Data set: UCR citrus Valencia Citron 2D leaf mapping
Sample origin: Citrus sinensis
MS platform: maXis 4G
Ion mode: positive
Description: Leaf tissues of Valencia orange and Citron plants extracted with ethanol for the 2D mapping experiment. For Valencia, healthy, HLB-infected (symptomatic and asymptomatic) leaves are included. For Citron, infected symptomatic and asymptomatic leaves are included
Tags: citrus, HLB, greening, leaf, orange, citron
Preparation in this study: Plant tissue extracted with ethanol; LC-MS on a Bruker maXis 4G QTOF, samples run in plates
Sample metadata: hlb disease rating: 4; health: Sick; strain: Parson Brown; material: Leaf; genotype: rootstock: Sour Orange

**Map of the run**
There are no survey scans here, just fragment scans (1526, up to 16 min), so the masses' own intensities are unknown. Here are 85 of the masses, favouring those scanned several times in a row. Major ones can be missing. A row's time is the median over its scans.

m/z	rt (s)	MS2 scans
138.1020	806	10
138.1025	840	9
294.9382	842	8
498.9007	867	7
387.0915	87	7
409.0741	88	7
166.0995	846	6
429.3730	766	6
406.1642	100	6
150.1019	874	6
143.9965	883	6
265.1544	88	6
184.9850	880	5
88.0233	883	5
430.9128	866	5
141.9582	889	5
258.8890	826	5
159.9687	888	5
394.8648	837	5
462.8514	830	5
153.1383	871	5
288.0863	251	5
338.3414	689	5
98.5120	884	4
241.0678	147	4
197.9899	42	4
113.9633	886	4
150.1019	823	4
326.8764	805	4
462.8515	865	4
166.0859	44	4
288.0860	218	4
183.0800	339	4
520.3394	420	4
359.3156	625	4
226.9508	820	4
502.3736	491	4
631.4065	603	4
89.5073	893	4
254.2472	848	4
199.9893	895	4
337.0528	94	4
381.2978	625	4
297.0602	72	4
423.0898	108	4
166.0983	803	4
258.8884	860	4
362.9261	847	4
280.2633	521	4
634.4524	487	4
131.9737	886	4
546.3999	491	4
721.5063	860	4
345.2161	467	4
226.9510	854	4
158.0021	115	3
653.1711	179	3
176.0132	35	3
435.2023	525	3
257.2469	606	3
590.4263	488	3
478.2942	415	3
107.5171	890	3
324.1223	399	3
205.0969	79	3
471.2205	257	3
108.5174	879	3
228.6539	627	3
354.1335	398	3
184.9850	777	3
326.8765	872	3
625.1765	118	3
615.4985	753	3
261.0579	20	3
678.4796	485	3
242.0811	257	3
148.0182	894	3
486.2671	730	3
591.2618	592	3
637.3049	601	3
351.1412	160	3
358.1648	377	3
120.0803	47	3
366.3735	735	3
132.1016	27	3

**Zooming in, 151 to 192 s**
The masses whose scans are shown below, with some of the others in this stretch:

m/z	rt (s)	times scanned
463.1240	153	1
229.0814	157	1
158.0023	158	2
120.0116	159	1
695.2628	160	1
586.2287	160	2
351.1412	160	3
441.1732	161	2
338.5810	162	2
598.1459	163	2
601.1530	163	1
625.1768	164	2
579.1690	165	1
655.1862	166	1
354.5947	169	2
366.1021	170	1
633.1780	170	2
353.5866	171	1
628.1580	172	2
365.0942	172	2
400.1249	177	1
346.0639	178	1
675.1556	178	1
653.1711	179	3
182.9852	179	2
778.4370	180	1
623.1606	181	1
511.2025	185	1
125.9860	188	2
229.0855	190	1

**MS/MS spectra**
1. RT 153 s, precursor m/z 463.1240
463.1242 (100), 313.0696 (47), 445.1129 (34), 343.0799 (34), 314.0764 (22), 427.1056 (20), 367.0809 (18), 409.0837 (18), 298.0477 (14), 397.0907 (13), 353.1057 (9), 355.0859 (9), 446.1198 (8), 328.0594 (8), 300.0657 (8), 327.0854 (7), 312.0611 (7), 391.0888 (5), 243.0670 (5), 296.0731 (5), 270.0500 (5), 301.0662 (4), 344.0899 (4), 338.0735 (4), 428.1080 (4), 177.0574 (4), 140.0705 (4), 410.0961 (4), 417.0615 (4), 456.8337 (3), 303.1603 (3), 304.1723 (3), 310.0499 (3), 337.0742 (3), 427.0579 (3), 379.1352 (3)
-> Composition C22H23O11+; not identified further. Class: Flavonoids.
Peak assignments: 463.1242 = C22H23O11+ precursor; 445.1129 = C22H21O10+ (H2O lost); 427.1056 = C22H19O9+ (2 H2O lost); 397.0907 = C21H17O8+; 379.1352 = C19H23O8+ (C3O3 lost); 367.0809 = C20H15O7+; 343.0799 = C18H15O7+ (C4H8O4 lost); 337.0742 = C12H17O11+ (C10H6 lost); 327.0854 = C18H15O6+ (C4H8O5 lost); 313.0696 = C17H13O6+ (C5H10O5 lost); 243.0670 = C14H11O4+

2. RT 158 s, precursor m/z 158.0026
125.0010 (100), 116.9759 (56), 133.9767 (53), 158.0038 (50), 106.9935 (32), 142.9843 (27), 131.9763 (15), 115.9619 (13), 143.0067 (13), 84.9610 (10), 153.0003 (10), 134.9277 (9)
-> Likely inorganic or metal-containing ion. A better scan would help confirm this.

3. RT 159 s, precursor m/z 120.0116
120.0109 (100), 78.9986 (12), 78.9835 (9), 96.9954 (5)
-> Tentative composition C3H6NO2S+.

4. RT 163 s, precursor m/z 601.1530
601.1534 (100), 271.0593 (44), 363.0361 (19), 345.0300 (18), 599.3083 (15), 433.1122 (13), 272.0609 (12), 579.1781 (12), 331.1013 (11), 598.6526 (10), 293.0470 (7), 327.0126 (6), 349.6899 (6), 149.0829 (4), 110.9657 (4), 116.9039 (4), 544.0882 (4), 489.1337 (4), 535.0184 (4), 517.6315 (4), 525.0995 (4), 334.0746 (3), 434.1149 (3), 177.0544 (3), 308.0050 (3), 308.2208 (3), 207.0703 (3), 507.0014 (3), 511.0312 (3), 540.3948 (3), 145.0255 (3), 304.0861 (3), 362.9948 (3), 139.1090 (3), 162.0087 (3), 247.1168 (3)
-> Tentative composition C27H30NaO14+.
Candidates for C27H30O14 [M+Na]+, with the chance of each: CC1OC(OCC2OC(Oc3cc(O)c4c(=O)c(O)c(-c5ccccc5)oc4c3)C(O)C(O)C2O)C(O)C(O)C1O (4%); O=c1cc(-c2ccc(O)cc2)oc2cc(OC3OC(CO)C(O)C(O)C3OC3OCC(O)(CCO)C3O)cc(O)c12 (4%); CC1OC(OCC2OC(Oc3c(O)cc4oc(-c5ccccc5)cc(=O)c4c3O)C(O)C(O)C2O)C(O)C(O)C1O (3%); CC1OC(OCC2OC(Oc3ccc4oc(-c5ccc(O)cc5)cc(=O)c4c3O)C(O)C(O)C2O)C(O)C(O)C1O (3%); none of these (86%)
Peak assignments: 601.1534 = C27H30NaO14+ precursor; 489.1337 = C22H26NaO11+ (C5H4O3 lost); 363.0361 = C16H11O10+; 293.0470 = C8H14NaO10+; 177.0544 = C10H9O3+; 145.0255 = C7H6NaO2+; 139.1090 = C7H16NaO+

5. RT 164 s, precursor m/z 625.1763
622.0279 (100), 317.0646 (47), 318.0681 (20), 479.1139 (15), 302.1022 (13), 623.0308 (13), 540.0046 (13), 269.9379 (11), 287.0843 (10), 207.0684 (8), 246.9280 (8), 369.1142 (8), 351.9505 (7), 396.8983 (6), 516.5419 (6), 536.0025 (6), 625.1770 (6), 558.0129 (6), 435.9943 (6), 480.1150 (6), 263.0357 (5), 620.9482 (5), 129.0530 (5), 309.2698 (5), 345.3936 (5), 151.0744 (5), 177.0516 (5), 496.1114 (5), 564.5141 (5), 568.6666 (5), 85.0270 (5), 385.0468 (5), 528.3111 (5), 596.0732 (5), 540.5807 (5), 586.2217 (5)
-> Tentative composition C28H33O16+. Some main peaks are unassigned, so the spectrum may be mixed.

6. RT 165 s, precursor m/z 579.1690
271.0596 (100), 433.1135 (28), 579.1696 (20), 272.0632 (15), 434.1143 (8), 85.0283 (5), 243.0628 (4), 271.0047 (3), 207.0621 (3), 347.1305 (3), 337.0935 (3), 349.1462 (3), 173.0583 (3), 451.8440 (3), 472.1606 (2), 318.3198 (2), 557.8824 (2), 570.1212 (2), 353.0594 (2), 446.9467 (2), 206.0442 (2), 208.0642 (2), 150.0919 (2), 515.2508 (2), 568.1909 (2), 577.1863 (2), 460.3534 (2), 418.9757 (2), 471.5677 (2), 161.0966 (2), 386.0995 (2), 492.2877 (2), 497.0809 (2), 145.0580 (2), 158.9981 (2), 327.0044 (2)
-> Tentatively Isorhoifolin, CC1OC(OCC2OC(Oc3cc(O)c4c(=O)cc(-c5ccc(O)cc5)oc4c3)C(O)C(O)C2O)C(O)C(O)C1O or a related isomer (C27H30O14, [M+H]+).
Peak assignments: 579.1696 = C27H31O14+ precursor; 433.1135 = C21H21O10+ (C6H10O4 lost); 271.0596 = C15H11O5+; 85.0283 = C4H5O2+

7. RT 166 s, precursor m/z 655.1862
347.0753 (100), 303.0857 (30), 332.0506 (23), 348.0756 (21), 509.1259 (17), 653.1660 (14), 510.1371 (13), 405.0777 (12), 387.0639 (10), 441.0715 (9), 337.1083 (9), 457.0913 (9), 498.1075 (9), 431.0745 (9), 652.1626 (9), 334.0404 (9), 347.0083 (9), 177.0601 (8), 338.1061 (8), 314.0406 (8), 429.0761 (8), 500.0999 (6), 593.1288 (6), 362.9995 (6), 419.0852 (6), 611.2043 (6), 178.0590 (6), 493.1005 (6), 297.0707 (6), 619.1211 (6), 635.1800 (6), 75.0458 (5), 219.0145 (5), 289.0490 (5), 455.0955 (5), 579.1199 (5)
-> Composition C29H35O17+; not identified further.
Peak assignments: 509.1259 = C23H25O13+ (C6H10O4 lost); 493.1005 = C22H21O13+ (C7H14O4 lost); 419.0852 = C16H19O13+; 405.0777 = C19H17O10+; 347.0753 = C17H15O8+; 337.1083 = C20H17O5+; 303.0857 = C16H15O6+; 219.0145 = C7H7O8+

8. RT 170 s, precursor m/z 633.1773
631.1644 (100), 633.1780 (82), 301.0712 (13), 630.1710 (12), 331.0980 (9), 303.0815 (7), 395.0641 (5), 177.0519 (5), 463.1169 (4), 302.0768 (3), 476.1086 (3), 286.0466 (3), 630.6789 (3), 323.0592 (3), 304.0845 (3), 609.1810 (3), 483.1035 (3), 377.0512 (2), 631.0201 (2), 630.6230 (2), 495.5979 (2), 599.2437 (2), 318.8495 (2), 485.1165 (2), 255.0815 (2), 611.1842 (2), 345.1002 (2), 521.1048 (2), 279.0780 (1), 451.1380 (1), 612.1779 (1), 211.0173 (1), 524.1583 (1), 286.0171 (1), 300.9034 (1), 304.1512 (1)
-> Composition C28H34NaO15+; not identified further.

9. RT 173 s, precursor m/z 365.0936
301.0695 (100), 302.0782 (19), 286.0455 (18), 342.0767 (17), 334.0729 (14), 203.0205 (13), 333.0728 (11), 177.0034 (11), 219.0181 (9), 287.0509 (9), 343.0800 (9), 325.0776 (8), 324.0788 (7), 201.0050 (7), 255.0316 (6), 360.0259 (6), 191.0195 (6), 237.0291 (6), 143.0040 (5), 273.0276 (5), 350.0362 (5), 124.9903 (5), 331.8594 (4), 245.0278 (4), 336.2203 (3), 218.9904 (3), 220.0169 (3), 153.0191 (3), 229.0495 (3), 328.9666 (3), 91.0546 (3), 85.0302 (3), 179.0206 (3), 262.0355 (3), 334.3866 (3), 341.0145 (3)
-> Likely metal adduct ion.

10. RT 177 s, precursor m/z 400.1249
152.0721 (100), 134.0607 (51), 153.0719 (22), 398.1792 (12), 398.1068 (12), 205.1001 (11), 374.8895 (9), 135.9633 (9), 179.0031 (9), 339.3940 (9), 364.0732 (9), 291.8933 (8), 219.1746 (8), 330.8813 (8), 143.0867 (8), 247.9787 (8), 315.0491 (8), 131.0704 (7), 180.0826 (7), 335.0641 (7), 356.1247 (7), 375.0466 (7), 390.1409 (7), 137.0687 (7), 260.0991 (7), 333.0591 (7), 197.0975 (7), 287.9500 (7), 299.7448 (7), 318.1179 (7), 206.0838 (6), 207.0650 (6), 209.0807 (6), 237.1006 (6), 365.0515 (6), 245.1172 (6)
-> Composition C17H22NO10+; not identified further. A better scan would help confirm this.

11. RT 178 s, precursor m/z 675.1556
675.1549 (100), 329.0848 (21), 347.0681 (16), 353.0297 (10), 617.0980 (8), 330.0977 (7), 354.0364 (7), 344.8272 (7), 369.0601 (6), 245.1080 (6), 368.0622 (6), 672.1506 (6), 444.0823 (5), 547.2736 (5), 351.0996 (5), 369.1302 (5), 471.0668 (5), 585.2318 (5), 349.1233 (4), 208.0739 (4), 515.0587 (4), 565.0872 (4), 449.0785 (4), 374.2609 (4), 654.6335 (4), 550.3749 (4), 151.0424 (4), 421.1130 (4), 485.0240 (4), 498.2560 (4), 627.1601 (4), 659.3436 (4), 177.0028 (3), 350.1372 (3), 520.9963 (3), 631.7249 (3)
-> Tentative composition C29H32NaO17+.
Peak assignments: 675.1549 = C29H32NaO17+ precursor; 627.1601 = C27H31O17+ (C2HNa lost); 471.0668 = C26H15O9+; 177.0028 = C5H5O7+

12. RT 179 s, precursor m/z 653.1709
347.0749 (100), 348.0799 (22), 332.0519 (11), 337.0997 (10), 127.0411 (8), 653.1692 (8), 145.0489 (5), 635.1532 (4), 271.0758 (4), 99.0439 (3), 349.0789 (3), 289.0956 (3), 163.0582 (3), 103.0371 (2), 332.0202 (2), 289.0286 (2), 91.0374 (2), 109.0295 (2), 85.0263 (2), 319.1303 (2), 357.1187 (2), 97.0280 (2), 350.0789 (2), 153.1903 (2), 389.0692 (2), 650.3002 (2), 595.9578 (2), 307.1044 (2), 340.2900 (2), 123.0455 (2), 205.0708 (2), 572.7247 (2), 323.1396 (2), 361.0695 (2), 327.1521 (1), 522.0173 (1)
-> Composition C29H33O17+; not identified further.
Peak assignments: 653.1692 = C29H33O17+ precursor; 347.0749 = C17H15O8+; 145.0489 = C6H9O4+

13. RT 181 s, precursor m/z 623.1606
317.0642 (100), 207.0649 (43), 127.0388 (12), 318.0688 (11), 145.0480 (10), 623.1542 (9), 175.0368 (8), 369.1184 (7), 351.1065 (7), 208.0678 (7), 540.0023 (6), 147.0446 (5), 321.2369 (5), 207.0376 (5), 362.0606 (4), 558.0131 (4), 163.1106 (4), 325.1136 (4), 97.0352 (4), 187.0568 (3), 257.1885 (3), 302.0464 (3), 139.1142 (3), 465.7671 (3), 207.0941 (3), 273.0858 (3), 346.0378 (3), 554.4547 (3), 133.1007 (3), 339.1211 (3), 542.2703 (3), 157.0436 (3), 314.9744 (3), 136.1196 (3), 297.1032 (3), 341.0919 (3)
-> Tentatively COc1cc(-c2oc3cc(O)cc(O)c3c(=O)c2OC2OC(COC(=O)CC(C)(O)CC(=O)O)C(O)C(O)C2O)ccc1O or a related isomer (C28H30O16, [M+H]+).
Candidates for C28H30O16 [M+H]+, with the chance of each: COc1cc(-c2oc3cc(O)cc(O)c3c(=O)c2OC2OC(COC(=O)CC(C)(O)CC(=O)O)C(O)C(O)C2O)ccc1O (23%); none of these (77%)
Peak assignments: 623.1542 = C28H31O16+ precursor; 369.1184 = C17H21O9+; 351.1065 = C17H19O8+; 317.0642 = C16H13O7+; 207.0649 = C11H11O4+; 163.1106 = C11H15O+; 147.0446 = C9H7O2+; 145.0480 = C6H9O4+; 127.0388 = C6H7O3+

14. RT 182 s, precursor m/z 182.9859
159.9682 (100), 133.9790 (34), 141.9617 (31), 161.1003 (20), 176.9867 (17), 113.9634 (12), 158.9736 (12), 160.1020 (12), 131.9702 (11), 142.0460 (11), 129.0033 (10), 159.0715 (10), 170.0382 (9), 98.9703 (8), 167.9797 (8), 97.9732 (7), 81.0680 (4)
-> Likely inorganic or metal-containing ion. A better scan would help confirm this.

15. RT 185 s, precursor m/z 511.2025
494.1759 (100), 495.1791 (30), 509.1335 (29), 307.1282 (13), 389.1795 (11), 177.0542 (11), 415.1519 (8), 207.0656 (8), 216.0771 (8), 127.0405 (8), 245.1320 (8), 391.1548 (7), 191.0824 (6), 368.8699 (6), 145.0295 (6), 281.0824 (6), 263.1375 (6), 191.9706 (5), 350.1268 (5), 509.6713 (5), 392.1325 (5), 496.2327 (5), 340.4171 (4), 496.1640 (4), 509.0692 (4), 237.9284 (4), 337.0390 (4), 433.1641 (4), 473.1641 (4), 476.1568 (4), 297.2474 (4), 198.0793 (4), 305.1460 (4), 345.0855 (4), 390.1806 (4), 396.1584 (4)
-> Precursor loses NH3 to 494.1759. Ranked ion formulas (unconfirmed): C26H31N4O5S+ 0.09.

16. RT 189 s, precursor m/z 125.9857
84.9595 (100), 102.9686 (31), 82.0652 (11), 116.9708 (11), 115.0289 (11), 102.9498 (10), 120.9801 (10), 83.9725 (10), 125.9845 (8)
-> Likely inorganic or metal-containing ion.

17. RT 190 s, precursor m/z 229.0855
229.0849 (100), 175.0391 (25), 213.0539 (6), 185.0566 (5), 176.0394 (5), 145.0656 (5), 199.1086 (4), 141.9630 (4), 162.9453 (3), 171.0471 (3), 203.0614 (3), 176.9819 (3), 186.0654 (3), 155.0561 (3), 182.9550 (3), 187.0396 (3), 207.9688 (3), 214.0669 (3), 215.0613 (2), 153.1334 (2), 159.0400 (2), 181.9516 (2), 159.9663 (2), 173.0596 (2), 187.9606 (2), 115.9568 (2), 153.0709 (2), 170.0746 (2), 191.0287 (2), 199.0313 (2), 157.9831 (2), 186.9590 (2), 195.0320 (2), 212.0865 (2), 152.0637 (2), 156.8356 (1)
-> Tentative composition C14H13O3+.

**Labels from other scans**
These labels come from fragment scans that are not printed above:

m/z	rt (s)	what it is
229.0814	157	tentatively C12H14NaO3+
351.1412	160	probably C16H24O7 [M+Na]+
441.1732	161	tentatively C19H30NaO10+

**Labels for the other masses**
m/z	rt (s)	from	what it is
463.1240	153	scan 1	C22H23O11+
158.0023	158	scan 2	probably an inorganic or metal-containing ion
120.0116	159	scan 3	tentatively C3H6NO2S+
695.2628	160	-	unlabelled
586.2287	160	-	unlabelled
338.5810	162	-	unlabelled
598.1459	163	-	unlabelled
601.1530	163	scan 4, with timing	probably [M+Na]+ of the molecule that gives 579.1690 (tentatively Isorhoifolin or an isomer)
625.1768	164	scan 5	tentatively C28H33O16+ (the spectrum may be mixed)
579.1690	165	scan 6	tentatively Isorhoifolin or an isomer, C27H30O14 [M+H]+
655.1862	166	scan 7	C29H35O17+
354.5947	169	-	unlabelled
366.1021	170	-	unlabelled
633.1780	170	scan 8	probably C28H34NaO15+
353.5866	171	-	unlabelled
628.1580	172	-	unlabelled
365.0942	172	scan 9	probably a metal adduct ion
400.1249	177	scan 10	probably C17H22NO10+
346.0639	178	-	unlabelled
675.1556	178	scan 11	tentatively C29H32NaO17+
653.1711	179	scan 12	C29H33O17+
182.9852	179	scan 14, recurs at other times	probably an inorganic or metal-containing ion (perhaps background, or a peak's tail)
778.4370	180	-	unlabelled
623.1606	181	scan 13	tentatively COc1cc(-c2oc3cc(O)cc(O)c3c(=O)c2OC2OC(COC(=O)CC(C)(O)CC(=O)O)C(O)C(O)C2O)ccc1O or an isomer, C28H30O16 [M+H]+
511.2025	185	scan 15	unlabelled
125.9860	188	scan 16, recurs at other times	probably an inorganic or metal-containing ion (perhaps background, or a peak's tail)
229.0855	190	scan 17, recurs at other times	tentatively C14H13O3+ (perhaps background, or a peak's tail)

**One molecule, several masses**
- At 165 s, 2 masses probably come from one molecule, tentatively Isorhoifolin or an isomer (C27H30O14): 579.1690 [M+H]+ and 601.1530 [M+Na]+.